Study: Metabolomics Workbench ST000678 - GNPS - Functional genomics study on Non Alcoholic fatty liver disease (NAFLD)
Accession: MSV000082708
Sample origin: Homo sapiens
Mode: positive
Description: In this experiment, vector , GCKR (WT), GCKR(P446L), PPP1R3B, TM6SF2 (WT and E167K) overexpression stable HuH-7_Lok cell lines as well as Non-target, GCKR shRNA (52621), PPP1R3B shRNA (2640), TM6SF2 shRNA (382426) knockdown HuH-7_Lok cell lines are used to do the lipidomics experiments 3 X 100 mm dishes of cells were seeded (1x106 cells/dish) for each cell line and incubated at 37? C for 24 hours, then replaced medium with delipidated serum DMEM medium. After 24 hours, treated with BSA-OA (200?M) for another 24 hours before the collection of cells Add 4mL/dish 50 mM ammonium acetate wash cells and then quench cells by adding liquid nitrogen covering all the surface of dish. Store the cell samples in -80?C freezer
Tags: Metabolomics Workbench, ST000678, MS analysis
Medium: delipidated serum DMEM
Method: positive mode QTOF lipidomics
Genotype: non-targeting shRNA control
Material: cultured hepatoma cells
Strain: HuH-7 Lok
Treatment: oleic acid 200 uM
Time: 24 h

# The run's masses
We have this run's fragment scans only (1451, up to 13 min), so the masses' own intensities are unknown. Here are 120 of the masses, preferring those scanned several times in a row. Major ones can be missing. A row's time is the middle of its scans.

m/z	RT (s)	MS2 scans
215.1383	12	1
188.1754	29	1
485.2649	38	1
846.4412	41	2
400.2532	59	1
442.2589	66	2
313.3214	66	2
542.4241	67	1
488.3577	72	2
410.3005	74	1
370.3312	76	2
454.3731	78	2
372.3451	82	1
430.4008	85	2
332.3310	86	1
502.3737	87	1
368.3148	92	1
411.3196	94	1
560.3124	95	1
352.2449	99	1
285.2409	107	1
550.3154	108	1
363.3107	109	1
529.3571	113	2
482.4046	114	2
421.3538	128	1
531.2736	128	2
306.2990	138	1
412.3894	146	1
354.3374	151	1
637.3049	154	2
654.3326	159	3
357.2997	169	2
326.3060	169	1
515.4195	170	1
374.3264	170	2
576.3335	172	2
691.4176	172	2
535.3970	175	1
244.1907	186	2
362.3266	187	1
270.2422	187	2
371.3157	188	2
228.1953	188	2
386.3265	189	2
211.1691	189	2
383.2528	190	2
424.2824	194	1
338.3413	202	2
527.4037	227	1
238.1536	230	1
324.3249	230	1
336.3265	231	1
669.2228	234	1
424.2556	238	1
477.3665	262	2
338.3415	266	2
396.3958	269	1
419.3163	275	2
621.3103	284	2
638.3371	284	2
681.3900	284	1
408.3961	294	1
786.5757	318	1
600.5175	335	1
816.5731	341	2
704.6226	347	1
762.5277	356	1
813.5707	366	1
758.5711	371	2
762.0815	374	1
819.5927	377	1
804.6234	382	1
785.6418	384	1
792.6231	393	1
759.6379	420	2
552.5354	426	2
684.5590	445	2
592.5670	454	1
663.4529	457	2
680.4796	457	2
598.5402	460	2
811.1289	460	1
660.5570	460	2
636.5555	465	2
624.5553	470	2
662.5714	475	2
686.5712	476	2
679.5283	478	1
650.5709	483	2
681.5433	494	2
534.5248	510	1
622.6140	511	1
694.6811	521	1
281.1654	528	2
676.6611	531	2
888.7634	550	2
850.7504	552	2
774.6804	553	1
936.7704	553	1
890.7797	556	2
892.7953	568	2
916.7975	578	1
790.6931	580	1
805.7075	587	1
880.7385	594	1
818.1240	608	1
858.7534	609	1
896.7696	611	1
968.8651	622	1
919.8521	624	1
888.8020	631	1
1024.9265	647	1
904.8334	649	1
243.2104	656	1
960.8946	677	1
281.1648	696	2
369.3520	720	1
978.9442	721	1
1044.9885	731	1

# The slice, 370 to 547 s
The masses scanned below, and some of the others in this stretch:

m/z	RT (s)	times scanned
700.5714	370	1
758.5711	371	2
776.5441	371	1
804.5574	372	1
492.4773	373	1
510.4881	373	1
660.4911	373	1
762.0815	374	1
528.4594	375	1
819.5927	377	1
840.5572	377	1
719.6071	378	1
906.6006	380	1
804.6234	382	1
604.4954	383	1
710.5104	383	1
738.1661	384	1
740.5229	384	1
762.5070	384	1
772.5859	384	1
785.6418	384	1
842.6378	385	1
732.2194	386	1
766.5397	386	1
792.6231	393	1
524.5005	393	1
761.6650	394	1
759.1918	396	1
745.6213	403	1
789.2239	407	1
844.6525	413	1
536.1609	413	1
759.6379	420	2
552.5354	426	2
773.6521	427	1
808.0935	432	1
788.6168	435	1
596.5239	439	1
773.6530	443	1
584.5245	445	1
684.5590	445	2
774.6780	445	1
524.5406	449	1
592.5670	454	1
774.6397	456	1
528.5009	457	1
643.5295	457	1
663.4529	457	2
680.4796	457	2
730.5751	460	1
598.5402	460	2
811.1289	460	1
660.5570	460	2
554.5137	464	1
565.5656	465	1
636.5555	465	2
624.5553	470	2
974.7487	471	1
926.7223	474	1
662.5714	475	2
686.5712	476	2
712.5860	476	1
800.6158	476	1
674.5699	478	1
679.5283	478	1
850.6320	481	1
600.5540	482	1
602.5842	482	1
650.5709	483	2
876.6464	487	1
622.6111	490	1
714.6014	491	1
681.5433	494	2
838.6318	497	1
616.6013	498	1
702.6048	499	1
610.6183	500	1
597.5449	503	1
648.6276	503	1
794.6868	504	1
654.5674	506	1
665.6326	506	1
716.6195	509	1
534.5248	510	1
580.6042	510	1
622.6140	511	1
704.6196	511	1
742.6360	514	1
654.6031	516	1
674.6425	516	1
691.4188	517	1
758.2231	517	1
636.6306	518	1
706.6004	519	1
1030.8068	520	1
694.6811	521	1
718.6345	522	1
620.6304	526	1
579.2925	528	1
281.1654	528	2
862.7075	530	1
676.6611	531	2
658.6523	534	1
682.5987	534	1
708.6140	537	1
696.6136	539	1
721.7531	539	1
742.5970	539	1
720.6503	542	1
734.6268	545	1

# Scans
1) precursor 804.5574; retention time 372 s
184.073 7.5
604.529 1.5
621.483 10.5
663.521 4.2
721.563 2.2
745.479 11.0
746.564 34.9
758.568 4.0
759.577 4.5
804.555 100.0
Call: A weak lead: PC 38:7, C46H78NO8P, [M+H]+. A better scan would help confirm this. Estimated probability 0.63.
Peak formulas, by exact mass: m/z 184.073 C5H15NO4P+; m/z 604.529 C38H70NO4+; m/z 745.479 C43H70O8P+ (C3H9N lost); m/z 804.555 C46H79NO8P+ (precursor)

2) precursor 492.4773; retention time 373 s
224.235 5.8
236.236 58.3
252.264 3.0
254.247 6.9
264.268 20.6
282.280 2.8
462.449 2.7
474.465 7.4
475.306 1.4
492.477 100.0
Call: Composition C32H62NO2+; not identified further. Estimated probability 1.00.
Peak formulas, by exact mass: m/z 236.236 C16H30N+; m/z 254.247 C16H32NO+; m/z 264.268 C18H34N+; m/z 282.280 C18H36NO+; m/z 474.465 C32H60NO+ (H2O lost); m/z 492.477 C32H62NO2+ (precursor)

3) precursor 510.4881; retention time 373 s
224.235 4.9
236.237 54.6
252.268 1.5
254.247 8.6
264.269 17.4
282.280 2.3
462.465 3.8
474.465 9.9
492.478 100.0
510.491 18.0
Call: A weak lead: Cer 32:1;O2, C32H63NO3, [M+H]+. Estimated probability 0.65.
Peak formulas, by exact mass: m/z 236.237 C16H30N+; m/z 254.247 C16H32NO+; m/z 264.269 C18H34N+; m/z 474.465 C32H60NO+ (2 H2O lost); m/z 492.478 C32H62NO2+ (H2O lost); m/z 510.491 C32H64NO3+ (precursor)

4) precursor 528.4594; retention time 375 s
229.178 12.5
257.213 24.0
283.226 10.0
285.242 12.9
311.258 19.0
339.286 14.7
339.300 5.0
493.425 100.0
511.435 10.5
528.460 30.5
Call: Composition C31H62NO5+; not identified further. Estimated probability 1.00. Likely class: Glycerolipids.
Peak formulas, by exact mass: m/z 257.213 C18H27N+•; m/z 283.226 C17H31O3+; m/z 285.242 C17H33O3+; m/z 311.258 C19H35O3+; m/z 493.425 C31H57O4+ (H2O + NH3 lost); m/z 511.435 C31H59O5+ (NH3 lost); m/z 528.460 C31H62NO5+ (precursor)

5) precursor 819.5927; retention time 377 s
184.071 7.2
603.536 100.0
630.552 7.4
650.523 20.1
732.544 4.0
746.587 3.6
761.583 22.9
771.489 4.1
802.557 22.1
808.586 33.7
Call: Ion formula probably C43H84N2O10P+. Estimated probability 0.65.
Candidates for C43H80NO10P [M+NH4]+, with the chance of each: CCCCCCCCC=CCCCCCCCC(=O)OCC(COP(=O)(O)OCC(N)C(=O)OC)OC(=O)CCCCCCCC=CCCCCCCCC 0.46; not listed 0.54
Peak formulas, by exact mass: m/z 802.557 C43H81NO10P+ (NH3 lost)

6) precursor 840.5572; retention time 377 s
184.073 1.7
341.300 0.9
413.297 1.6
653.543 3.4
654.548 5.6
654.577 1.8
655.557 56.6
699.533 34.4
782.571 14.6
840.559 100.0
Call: phosphatidylethanolamine; PE 44:10; C49H78NO8P; [M+H]+.
Peak formulas, by exact mass: m/z 654.548 C42H72NO4+ (C7H7O4P lost); m/z 699.533 C47H71O4+ (C2H8NO4P lost); m/z 840.559 C49H79NO8P+ (precursor)

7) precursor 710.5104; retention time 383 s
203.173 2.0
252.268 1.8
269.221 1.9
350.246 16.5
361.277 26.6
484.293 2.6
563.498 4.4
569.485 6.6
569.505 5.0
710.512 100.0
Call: Ion formula probably C40H73NO7P+.
Peak formulas, by exact mass: m/z 252.268 C17H34N+; m/z 361.277 C26H35N+•; m/z 569.505 C35H70O3P+ (C5H3NO4 lost); m/z 710.512 C40H73NO7P+ (precursor)

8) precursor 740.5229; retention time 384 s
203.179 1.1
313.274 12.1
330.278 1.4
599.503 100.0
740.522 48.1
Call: Composition C41H75NO8P+; not identified further. Estimated probability 1.00.
Peak formulas, by exact mass: m/z 313.274 C19H37O3+; m/z 599.503 C39H67O4+ (C2H8NO4P lost); m/z 740.522 C41H75NO8P+ (precursor)

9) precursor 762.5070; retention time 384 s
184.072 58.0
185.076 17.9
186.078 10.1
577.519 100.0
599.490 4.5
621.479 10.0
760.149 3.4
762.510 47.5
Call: Composition C41H74NNaO8P+; not identified further. This ion alone may not settle the call. Estimated probability 0.94.

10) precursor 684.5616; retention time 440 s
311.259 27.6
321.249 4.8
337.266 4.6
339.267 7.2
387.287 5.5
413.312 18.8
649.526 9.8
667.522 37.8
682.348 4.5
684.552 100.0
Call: Losses from the precursor: H2O + NH3 to 649.526. No formula scored well. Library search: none.

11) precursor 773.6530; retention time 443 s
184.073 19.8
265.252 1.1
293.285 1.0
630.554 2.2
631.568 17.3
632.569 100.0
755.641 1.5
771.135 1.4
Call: Composition C44H90N2O6P+; not identified further.

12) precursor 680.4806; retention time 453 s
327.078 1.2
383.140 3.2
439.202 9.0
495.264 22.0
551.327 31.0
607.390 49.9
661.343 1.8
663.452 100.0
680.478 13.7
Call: Tentatively Tris(2,4-di-tert-butylphenyl)phosphate, CC(C)(C)c1ccc(OP(=O)(Oc2ccc(C(C)(C)C)cc2C(C)(C)C)Oc2ccc(C(C)(C)C)cc2C(C)(C)C)c(C(C)(C)C)c1 (C42H63O4P, [M+NH4]+). Estimated probability 0.59. Likely class: Organic phosphoric acids and derivatives.
Candidates for C42H63O4P [M+NH4]+, with the chance of each: Tris(2,4-di-tert-butylphenyl)phosphate, CC(C)(C)c1ccc(OP(=O)(Oc2ccc(C(C)(C)C)cc2C(C)(C)C)Oc2ccc(C(C)(C)C)cc2C(C)(C)C)c(C(C)(C)C)c1 0.59; tris(3,5-ditert-butylphenyl) phosphate, CC(C)(C)c1cc(OP(=O)(Oc2cc(C(C)(C)C)cc(C(C)(C)C)c2)Oc2cc(C(C)(C)C)cc(C(C)(C)C)c2)cc(C(C)(C)C)c1 0.04; not listed 0.37
Peak formulas, by exact mass: m/z 439.202 C26H32O4P+; m/z 495.264 C30H40O4P+ (C12H27N lost); m/z 551.327 C34H48O4P+ (C8H19N lost); m/z 607.390 C38H56O4P+ (C4H11N lost); m/z 663.452 C42H64O4P+ (NH3 lost); m/z 680.478 C42H67NO4P+ (precursor)

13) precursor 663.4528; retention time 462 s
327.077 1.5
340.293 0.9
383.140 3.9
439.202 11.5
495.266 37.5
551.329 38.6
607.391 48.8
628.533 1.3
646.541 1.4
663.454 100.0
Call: Appears at about the same time as scan 12, and the two masses fit one molecule, C42H63O4P, as [M+NH4]+ there and [M+H]+ here. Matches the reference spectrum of Tris(2,4-di-tert-butylphenyl)phosphate. Formula C42H63O4P, ion [M+H]+, structure CC(C)(C)c1ccc(OP(=O)(Oc2ccc(C(C)(C)C)cc2C(C)(C)C)Oc2ccc(C(C)(C)C)cc2C(C)(C)C)c(C(C)(C)C)c1.
Peak formulas, by exact mass: m/z 383.140 C22H24O4P+; m/z 439.202 C26H32O4P+; m/z 495.266 C30H40O4P+ (C12H24 lost); m/z 551.329 C34H48O4P+ (C8H16 lost); m/z 607.391 C38H56O4P+ (C4H8 lost); m/z 663.454 C42H64O4P+ (precursor)

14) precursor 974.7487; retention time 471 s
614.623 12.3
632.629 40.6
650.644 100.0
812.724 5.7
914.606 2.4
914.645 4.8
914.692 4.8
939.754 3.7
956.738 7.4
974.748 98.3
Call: Lipid Hex2Cer 42:1;O2 (C54H103NO13, [M+H]+); chains and positions are not fixed. Estimated probability 0.91.
Peak formulas, by exact mass: m/z 614.623 C42H80NO+; m/z 632.629 C42H82NO2+; m/z 650.644 C42H84NO3+; m/z 914.692 C51H96NO12+ (C3H8O lost); m/z 956.738 C54H102NO12+ (H2O lost); m/z 974.748 C54H104NO13+ (precursor)

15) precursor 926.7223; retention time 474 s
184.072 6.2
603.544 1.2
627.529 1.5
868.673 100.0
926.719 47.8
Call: Ion formula probably C53H101NO9P+. Estimated probability 0.53.
Candidates for C53H100NO9P [M+H]+, with the chance of each: CCCCCCCCC=CCCCCCCCC(=O)OCC(COP(=O)(O)OCCNC(=O)CCCCCCCCCCC)OC(=O)CCCCCCCC=CCCCCCCCC 0.27; not listed 0.73
Peak formulas, by exact mass: m/z 184.072 C5H15NO4P+; m/z 868.673 C50H95NO8P+ (C3H6O lost); m/z 926.719 C53H101NO9P+ (precursor)

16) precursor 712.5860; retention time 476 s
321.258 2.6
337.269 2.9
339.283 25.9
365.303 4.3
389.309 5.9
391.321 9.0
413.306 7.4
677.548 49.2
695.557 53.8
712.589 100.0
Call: Ion C45H78NO5+, likely [M+NH4]+ of C45H74O5; structure open. Estimated probability 0.96. Likely class: Glycerolipids.
Peak formulas, by exact mass: m/z 321.258 C24H33+; m/z 365.303 C23H41O3+; m/z 389.309 C28H39N+•; m/z 391.321 C25H43O3+; m/z 413.306 C27H41O3+; m/z 677.548 C45H73O4+ (H2O + NH3 lost); m/z 695.557 C45H75O5+ (NH3 lost); m/z 712.589 C45H78NO5+ (precursor)

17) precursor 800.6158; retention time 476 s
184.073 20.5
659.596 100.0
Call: Composition C45H87NO8P+; not identified further. Estimated probability 1.00. Likely class: Glycerophospholipids.
Peak formulas, by exact mass: m/z 184.073 C5H15NO4P+; m/z 659.596 C43H79O4+ (C2H8NO4P lost)

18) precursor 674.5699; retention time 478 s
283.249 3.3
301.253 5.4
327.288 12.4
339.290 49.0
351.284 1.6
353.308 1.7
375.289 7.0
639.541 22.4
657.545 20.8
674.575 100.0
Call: Ion C42H76NO5+, likely [M+NH4]+ of C42H72O5; structure open. Estimated probability 0.98. Likely class: Glycerolipids.
Peak formulas, by exact mass: m/z 301.253 C21H33O+; m/z 327.288 C20H39O3+; m/z 339.290 C21H39O3+; m/z 375.289 C24H39O3+; m/z 657.545 C42H73O5+ (NH3 lost); m/z 674.575 C42H76NO5+ (precursor)

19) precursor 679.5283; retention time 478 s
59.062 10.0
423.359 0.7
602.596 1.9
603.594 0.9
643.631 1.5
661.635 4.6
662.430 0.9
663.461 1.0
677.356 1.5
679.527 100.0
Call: Appears at about the same time as scan 18, and together they fit one molecule, C42H72O5, as [M+NH4]+ there and [M+Na]+ here. The ion is then C42H72NaO5+.

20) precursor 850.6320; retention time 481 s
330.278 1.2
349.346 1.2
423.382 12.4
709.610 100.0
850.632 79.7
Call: Composition C49H89NO8P+; not identified further.

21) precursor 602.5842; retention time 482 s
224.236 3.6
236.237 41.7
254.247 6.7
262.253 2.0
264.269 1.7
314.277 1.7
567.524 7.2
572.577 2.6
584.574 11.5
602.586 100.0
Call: Composition C40H76NO2+; not identified further. Estimated probability 0.99.
Peak formulas, by exact mass: m/z 224.236 C15H30N+; m/z 236.237 C16H30N+; m/z 254.247 C16H32NO+; m/z 262.253 C18H32N+; m/z 264.269 C18H34N+; m/z 572.577 C39H74NO+ (CH2O lost); m/z 584.574 C40H74NO+ (H2O lost); m/z 602.586 C40H76NO2+ (precursor)

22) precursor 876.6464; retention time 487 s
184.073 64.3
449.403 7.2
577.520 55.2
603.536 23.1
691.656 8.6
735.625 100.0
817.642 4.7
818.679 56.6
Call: Composition C51H91NO8P+; not identified further.

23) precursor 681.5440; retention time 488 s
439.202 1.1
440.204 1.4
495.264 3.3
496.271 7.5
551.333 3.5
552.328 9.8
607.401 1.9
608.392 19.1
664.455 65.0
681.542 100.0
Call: Composition C42H74NaO5+; not identified further. This ion alone may not settle the call.

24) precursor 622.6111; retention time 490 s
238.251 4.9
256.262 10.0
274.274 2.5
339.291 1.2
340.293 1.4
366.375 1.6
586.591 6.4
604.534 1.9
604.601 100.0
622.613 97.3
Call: Ion C40H80NO3+, likely [M+H]+ of C40H79NO3; structure open. Estimated probability 0.95.
Peak formulas, by exact mass: m/z 256.262 C16H34NO+; m/z 586.591 C40H76NO+ (2 H2O lost); m/z 604.601 C40H78NO2+ (H2O lost); m/z 622.613 C40H80NO3+ (precursor)

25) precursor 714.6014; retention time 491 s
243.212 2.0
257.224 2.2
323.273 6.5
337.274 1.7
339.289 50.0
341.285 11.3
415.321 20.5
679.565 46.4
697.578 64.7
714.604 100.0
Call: Fragments are those of a diacylglycerol. Mass fits DG 18:1_24:5, C45H76O5, as [M+NH4]+.
Peak formulas, by exact mass: m/z 323.273 C24H35+; m/z 339.289 C21H39O3+; m/z 341.285 C24H37O+; m/z 415.321 C27H43O3+; m/z 679.565 C45H75O4+ (H2O + NH3 lost); m/z 697.578 C45H77O5+ (NH3 lost); m/z 714.604 C45H80NO5+ (precursor)

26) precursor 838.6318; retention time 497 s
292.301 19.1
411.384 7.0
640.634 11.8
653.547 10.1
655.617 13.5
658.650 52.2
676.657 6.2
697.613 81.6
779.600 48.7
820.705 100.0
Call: phosphatidylethanolamine; PE 43:4; C48H88NO8P; [M+H]+.
Peak formulas, by exact mass: m/z 292.301 C20H38N+; m/z 411.384 C26H51O3+; m/z 658.650 C44H84NO2+ (C4H5O6P lost); m/z 676.657 C44H86NO3+ (C4H3O5P lost); m/z 697.613 C46H81O4+ (C2H8NO4P lost)

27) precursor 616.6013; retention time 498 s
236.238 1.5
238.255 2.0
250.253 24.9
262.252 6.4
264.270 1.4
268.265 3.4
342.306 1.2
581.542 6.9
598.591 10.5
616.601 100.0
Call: Ion C41H78NO2+, likely [M+H-H2O]+ of C41H79NO3; structure open. Estimated probability 0.97. Likely class: Sphingolipids.
Peak formulas, by exact mass: m/z 236.238 C16H30N+; m/z 250.253 C17H32N+; m/z 262.252 C18H32N+; m/z 264.270 C18H34N+; m/z 268.265 C17H34NO+; m/z 598.591 C41H76NO+ (H2O lost); m/z 616.601 C41H78NO2+ (precursor)

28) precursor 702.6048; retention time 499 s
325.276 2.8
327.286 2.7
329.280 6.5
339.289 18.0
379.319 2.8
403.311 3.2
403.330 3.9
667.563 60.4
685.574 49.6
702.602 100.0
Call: Ion formula probably C44H80NO5+.
Peak formulas, by exact mass: m/z 339.289 C21H39O3+; m/z 379.319 C24H43O3+; m/z 667.563 C44H75O4+ (H2O + NH3 lost); m/z 685.574 C44H77O5+ (NH3 lost); m/z 702.602 C44H80NO5+ (precursor)

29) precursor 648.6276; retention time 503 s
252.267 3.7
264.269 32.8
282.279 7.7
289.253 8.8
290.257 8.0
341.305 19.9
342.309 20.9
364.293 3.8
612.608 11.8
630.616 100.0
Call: Level 3: Cer 18:1;O2/24:1 | C42H81NO3 | [M+H]+.
Peak formulas, by exact mass: m/z 264.269 C18H34N+; m/z 282.279 C18H36NO+; m/z 289.253 C20H33O+; m/z 341.305 C21H41O3+; m/z 612.608 C42H78NO+ (2 H2O lost); m/z 630.616 C42H80NO2+ (H2O lost)

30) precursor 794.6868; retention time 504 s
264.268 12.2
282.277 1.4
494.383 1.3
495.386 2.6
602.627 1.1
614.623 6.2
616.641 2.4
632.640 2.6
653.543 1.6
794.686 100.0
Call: Ion C48H92NO7+, likely [M+H-H2O]+ of C48H93NO8; structure open. Estimated probability 0.80.
Peak formulas, by exact mass: m/z 264.268 C18H34N+; m/z 282.277 C18H36NO+; m/z 494.383 C29H52NO5+; m/z 602.627 C41H80NO+ (C7H12O6 lost); m/z 614.623 C42H80NO+ (C6H12O6 lost); m/z 616.641 C42H82NO+ (C6H10O6 lost); m/z 794.686 C48H92NO7+ (precursor)

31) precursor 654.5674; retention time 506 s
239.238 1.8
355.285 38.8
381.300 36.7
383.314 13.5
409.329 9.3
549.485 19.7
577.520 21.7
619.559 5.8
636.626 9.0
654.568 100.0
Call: Ion C39H76NO6+, likely [M+NH4]+ of C39H72O6; structure open. Estimated probability 0.96. Likely class: Glycerolipids.
Peak formulas, by exact mass: m/z 239.238 C16H31O+; m/z 355.285 C21H39O4+; m/z 381.300 C23H41O4+; m/z 383.314 C23H43O4+; m/z 409.329 C25H45O4+; m/z 549.485 C35H65O4+ (C4H11NO2 lost); m/z 577.520 C37H69O4+ (C2H7NO2 lost); m/z 654.568 C39H76NO6+ (precursor)

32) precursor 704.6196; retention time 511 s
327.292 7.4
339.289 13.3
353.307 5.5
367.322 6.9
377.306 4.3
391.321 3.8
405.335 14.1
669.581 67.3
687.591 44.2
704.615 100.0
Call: diacylglycerol; DG 41:4; C44H78O5; [M+NH4]+. Only the total of carbons and double bonds is known.
Peak formulas, by exact mass: m/z 327.292 C23H37N+•; m/z 339.289 C21H39O3+; m/z 367.322 C23H43O3+; m/z 377.306 C24H41O3+; m/z 391.321 C25H43O3+; m/z 405.335 C26H45O3+; m/z 669.581 C44H77O4+ (H2O + NH3 lost); m/z 687.591 C44H79O5+ (NH3 lost); m/z 704.615 C44H82NO5+ (precursor)

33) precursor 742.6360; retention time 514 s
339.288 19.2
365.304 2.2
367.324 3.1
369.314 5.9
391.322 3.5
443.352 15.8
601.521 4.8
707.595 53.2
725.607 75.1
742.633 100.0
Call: [M+NH4]+ of DG 18:1_26:5, C47H80O5 (rule-based lipid annotation).
Peak formulas, by exact mass: m/z 339.288 C21H39O3+; m/z 369.314 C26H41O+; m/z 443.352 C29H47O3+; m/z 601.521 C39H69O4+ (C8H15NO lost); m/z 707.595 C47H79O4+ (H2O + NH3 lost); m/z 725.607 C47H81O5+ (NH3 lost); m/z 742.633 C47H84NO5+ (precursor)

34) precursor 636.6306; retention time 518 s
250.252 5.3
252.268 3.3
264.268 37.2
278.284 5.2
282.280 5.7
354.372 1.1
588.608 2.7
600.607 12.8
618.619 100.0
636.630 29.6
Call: Fragments are those of a ceramide. Mass fits Cer 18:1;O2/23:0, C41H81NO3, as [M+H]+.
Peak formulas, by exact mass: m/z 250.252 C17H32N+; m/z 264.268 C18H34N+; m/z 278.284 C19H36N+; m/z 282.280 C18H36NO+; m/z 600.607 C41H78NO+ (2 H2O lost); m/z 618.619 C41H80NO2+ (H2O lost); m/z 636.630 C41H82NO3+ (precursor)

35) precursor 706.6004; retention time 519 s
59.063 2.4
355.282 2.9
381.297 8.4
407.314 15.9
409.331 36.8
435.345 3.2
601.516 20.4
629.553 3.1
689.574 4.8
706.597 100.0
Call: Ion formula probably C43H80NO6+.
Peak formulas, by exact mass: m/z 355.282 C21H39O4+; m/z 381.297 C23H41O4+; m/z 407.314 C25H43O4+; m/z 409.331 C25H45O4+; m/z 435.345 C27H47O4+; m/z 601.516 C39H69O4+ (C4H11NO2 lost); m/z 629.553 C41H73O4+ (C2H7NO2 lost); m/z 689.574 C43H77O6+ (NH3 lost); m/z 706.597 C43H80NO6+ (precursor)

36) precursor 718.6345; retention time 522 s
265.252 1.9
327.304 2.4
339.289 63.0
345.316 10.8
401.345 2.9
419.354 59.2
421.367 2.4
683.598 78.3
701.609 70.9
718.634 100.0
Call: DG 18:1_24:3, C45H80O5, [M+NH4]+; diacylglycerol by its class-specific fragments.
Peak formulas, by exact mass: m/z 339.289 C21H39O3+; m/z 345.316 C24H41O+; m/z 419.354 C27H47O3+; m/z 683.598 C45H79O4+ (H2O + NH3 lost); m/z 701.609 C45H81O5+ (NH3 lost); m/z 718.634 C45H84NO5+ (precursor)

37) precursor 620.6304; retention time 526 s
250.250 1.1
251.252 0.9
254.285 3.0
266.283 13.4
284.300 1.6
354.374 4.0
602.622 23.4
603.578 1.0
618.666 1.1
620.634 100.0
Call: Composition C41H82NO2+; not identified further. Estimated probability 1.00. Likely class: Sphingolipids.
Candidates for C41H81NO2 [M+H]+, with the chance of each: CCCCCCCCCCCCCC=CC(O)C(C)NC(=O)CCCCCCCCCCCCCCCCCCCCCC (in silico) 0.21; not listed 0.79
Peak formulas, by exact mass: m/z 254.285 C17H36N+; m/z 266.283 C18H36N+; m/z 354.374 C23H48NO+; m/z 602.622 C41H80NO+ (H2O lost); m/z 620.634 C41H82NO2+ (precursor)

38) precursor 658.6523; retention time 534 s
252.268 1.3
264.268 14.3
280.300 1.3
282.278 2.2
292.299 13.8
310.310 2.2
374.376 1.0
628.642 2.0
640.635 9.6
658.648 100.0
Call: Composition C44H84NO2+; not identified further. Estimated probability 1.00. Likely class: Sphingolipids.
Peak formulas, by exact mass: m/z 252.268 C17H34N+; m/z 264.268 C18H34N+; m/z 280.300 C19H38N+; m/z 282.278 C18H36NO+; m/z 292.299 C20H38N+; m/z 310.310 C20H40NO+; m/z 374.376 C26H48N+; m/z 628.642 C43H82NO+ (CH2O lost); m/z 640.635 C44H82NO+ (H2O lost); m/z 658.648 C44H84NO2+ (precursor)

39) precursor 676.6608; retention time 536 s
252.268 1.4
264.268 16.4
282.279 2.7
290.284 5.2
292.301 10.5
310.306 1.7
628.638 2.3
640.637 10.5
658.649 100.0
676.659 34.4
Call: Composition C44H86NO3+; not identified further. Estimated probability 0.99. Likely class: Sphingolipids.
Peak formulas, by exact mass: m/z 264.268 C18H34N+; m/z 290.284 C20H36N+; m/z 292.301 C20H38N+; m/z 640.637 C44H82NO+ (2 H2O lost); m/z 658.649 C44H84NO2+ (H2O lost); m/z 676.659 C44H86NO3+ (precursor)

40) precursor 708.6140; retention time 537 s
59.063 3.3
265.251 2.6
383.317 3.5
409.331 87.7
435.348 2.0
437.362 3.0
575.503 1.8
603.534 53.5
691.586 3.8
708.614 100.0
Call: Ion C43H82NO6+, likely [M+NH4]+ of C43H78O6; structure open. Estimated probability 0.96. Likely class: Glycerolipids.
Peak formulas, by exact mass: m/z 383.317 C23H43O4+; m/z 409.331 C25H45O4+; m/z 603.534 C39H71O4+ (C4H11NO2 lost); m/z 691.586 C43H79O6+ (NH3 lost); m/z 708.614 C43H82NO6+ (precursor)

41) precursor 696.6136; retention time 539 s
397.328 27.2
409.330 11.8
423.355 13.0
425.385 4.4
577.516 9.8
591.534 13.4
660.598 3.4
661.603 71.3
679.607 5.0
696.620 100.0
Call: The ion is best explained as C42H82NO6+.
Peak formulas, by exact mass: m/z 409.330 C25H45O4+; m/z 577.516 C37H69O4+ (C5H13NO2 lost); m/z 591.534 C38H71O4+ (C4H11NO2 lost); m/z 661.603 C42H79NO4+•; m/z 696.620 C42H82NO6+ (precursor)

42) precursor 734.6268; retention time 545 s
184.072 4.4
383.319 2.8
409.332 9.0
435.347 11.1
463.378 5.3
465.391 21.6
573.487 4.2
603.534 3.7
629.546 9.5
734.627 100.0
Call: Level 3: TG 42:3 | C45H80O6 | [M+NH4]+.
Peak formulas, by exact mass: m/z 383.319 C26H41NO+•; m/z 409.332 C25H45O4+; m/z 435.347 C27H47O4+; m/z 463.378 C29H51O4+; m/z 465.391 C29H53O4+; m/z 573.487 C37H65O4+ (C8H19NO2 lost); m/z 603.534 C39H71O4+ (C6H13NO2 lost); m/z 629.546 C41H73O4+ (C4H11NO2 lost); m/z 734.627 C45H84NO6+ (precursor)

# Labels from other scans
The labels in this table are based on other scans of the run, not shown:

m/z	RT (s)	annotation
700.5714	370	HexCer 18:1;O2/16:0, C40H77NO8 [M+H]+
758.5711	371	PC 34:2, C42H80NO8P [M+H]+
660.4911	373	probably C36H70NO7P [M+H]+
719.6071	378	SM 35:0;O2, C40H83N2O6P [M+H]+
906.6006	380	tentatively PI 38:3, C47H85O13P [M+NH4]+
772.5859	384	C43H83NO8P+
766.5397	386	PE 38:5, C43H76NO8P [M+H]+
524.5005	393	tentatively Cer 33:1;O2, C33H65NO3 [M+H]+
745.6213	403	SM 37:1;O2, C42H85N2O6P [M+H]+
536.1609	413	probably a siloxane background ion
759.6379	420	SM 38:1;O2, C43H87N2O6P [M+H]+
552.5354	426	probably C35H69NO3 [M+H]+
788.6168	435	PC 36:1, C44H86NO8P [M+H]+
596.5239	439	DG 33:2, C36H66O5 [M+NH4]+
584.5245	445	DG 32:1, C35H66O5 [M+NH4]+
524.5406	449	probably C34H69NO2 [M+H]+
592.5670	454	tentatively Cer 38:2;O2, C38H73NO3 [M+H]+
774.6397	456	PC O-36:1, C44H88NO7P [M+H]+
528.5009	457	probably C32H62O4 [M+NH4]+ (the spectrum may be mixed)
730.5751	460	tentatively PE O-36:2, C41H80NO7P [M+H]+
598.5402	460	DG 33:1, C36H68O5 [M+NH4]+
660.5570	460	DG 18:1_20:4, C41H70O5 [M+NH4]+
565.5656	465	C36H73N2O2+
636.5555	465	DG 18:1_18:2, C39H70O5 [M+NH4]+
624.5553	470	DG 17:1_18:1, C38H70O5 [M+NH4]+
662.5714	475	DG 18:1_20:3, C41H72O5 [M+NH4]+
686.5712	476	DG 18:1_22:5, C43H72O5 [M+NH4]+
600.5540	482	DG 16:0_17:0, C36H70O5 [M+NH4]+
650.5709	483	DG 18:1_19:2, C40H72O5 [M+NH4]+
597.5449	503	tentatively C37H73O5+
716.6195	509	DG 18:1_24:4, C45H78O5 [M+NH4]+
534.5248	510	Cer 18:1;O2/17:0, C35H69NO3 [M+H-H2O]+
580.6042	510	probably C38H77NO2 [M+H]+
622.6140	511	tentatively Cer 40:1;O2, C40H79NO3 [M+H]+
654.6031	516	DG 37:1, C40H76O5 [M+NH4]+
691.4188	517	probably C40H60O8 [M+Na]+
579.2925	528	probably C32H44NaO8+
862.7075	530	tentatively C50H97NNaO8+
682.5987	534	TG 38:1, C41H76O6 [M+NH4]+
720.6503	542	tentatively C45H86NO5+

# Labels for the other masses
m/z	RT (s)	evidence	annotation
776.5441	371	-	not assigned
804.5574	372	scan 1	tentatively PC 38:7, C46H78NO8P [M+H]+
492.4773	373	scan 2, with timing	probably [M+H-H2O]+ of the molecule that gives 510.4881 (tentatively Cer 32:1;O2)
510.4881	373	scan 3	tentatively Cer 32:1;O2, C32H63NO3 [M+H]+
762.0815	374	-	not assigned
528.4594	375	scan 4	C31H62NO5+
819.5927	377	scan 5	tentatively C43H84N2O10P+
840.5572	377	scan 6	PE 44:10, C49H78NO8P [M+H]+
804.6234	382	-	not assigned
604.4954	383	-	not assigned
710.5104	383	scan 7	tentatively C40H73NO7P+
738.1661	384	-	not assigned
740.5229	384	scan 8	C41H75NO8P+
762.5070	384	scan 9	probably C41H74NNaO8P+
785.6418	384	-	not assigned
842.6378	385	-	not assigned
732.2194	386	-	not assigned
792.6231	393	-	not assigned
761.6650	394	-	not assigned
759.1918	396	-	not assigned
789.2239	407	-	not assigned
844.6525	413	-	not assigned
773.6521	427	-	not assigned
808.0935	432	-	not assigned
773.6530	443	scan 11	probably C44H90N2O6P+
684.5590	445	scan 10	not assigned
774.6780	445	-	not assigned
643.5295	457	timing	probably [M+H]+ of the molecule that gives 660.5570 (DG 18:1_20:4)
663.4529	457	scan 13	putatively Tris(2,4-di-tert-butylphenyl)phosphate, C42H63O4P [M+H]+, usually a lab contaminant
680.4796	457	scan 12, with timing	probably [M+NH4]+ of the molecule that gives 663.4529 (putatively Tris(2,4-di-tert-butylphenyl)phosphate), usually a lab contaminant
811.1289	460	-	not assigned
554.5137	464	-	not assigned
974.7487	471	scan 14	Hex2Cer 42:1;O2, C54H103NO13 [M+H]+
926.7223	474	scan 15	tentatively C53H101NO9P+
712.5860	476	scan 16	probably C45H74O5 [M+NH4]+
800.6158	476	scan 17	C45H87NO8P+
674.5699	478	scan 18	probably C42H72O5 [M+NH4]+
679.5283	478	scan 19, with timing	probably [M+Na]+ of the molecule that gives 674.5699 (C42H72O5)
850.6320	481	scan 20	probably C49H89NO8P+
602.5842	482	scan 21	C40H76NO2+
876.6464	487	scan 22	probably C51H91NO8P+
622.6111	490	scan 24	probably C40H79NO3 [M+H]+
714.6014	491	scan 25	DG 18:1_24:5, C45H76O5 [M+NH4]+
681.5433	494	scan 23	probably C42H74NaO5+
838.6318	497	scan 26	PE 43:4, C48H88NO8P [M+H]+
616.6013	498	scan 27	probably C41H79NO3 [M+H-H2O]+
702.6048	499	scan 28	tentatively C44H80NO5+
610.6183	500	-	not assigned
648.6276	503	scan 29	Cer 18:1;O2/24:1, C42H81NO3 [M+H]+
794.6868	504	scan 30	probably C48H93NO8 [M+H-H2O]+
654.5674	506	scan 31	probably C39H72O6 [M+NH4]+
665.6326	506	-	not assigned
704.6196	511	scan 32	DG 41:4, C44H78O5 [M+NH4]+
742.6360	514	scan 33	DG 18:1_26:5, C47H80O5 [M+NH4]+
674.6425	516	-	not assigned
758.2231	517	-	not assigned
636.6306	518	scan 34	Cer 18:1;O2/23:0, C41H81NO3 [M+H]+
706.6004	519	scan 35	tentatively C43H80NO6+
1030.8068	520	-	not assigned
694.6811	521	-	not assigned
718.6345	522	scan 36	DG 18:1_24:3, C45H80O5 [M+NH4]+
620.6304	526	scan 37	C41H82NO2+
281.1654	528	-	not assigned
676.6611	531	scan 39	C44H86NO3+
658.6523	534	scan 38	C44H84NO2+
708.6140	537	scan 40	probably C43H78O6 [M+NH4]+
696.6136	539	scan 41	C42H82NO6+
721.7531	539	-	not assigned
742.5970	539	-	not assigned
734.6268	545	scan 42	TG 42:3, C45H80O6 [M+NH4]+

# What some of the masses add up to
- At 373 s, 2 masses probably come from one molecule, tentatively Cer 32:1;O2 (C32H63NO3): 510.4881 [M+H]+ and 492.4773 [M+H-H2O]+.
- At 457 s, 2 masses probably come from one molecule, putatively Tris(2,4-di-tert-butylphenyl)phosphate (C42H63O4P), usually a lab contaminant: 663.4529 [M+H]+ and 680.4796 [M+NH4]+.
- At 460 s, 2 masses probably come from one molecule, DG 18:1_20:4 (C41H70O5): 660.5570 [M+NH4]+ and 643.5295 [M+H]+.
- At 478 s, 2 masses probably come from one molecule, C42H72O5: 674.5699 [M+NH4]+ and 679.5283 [M+Na]+.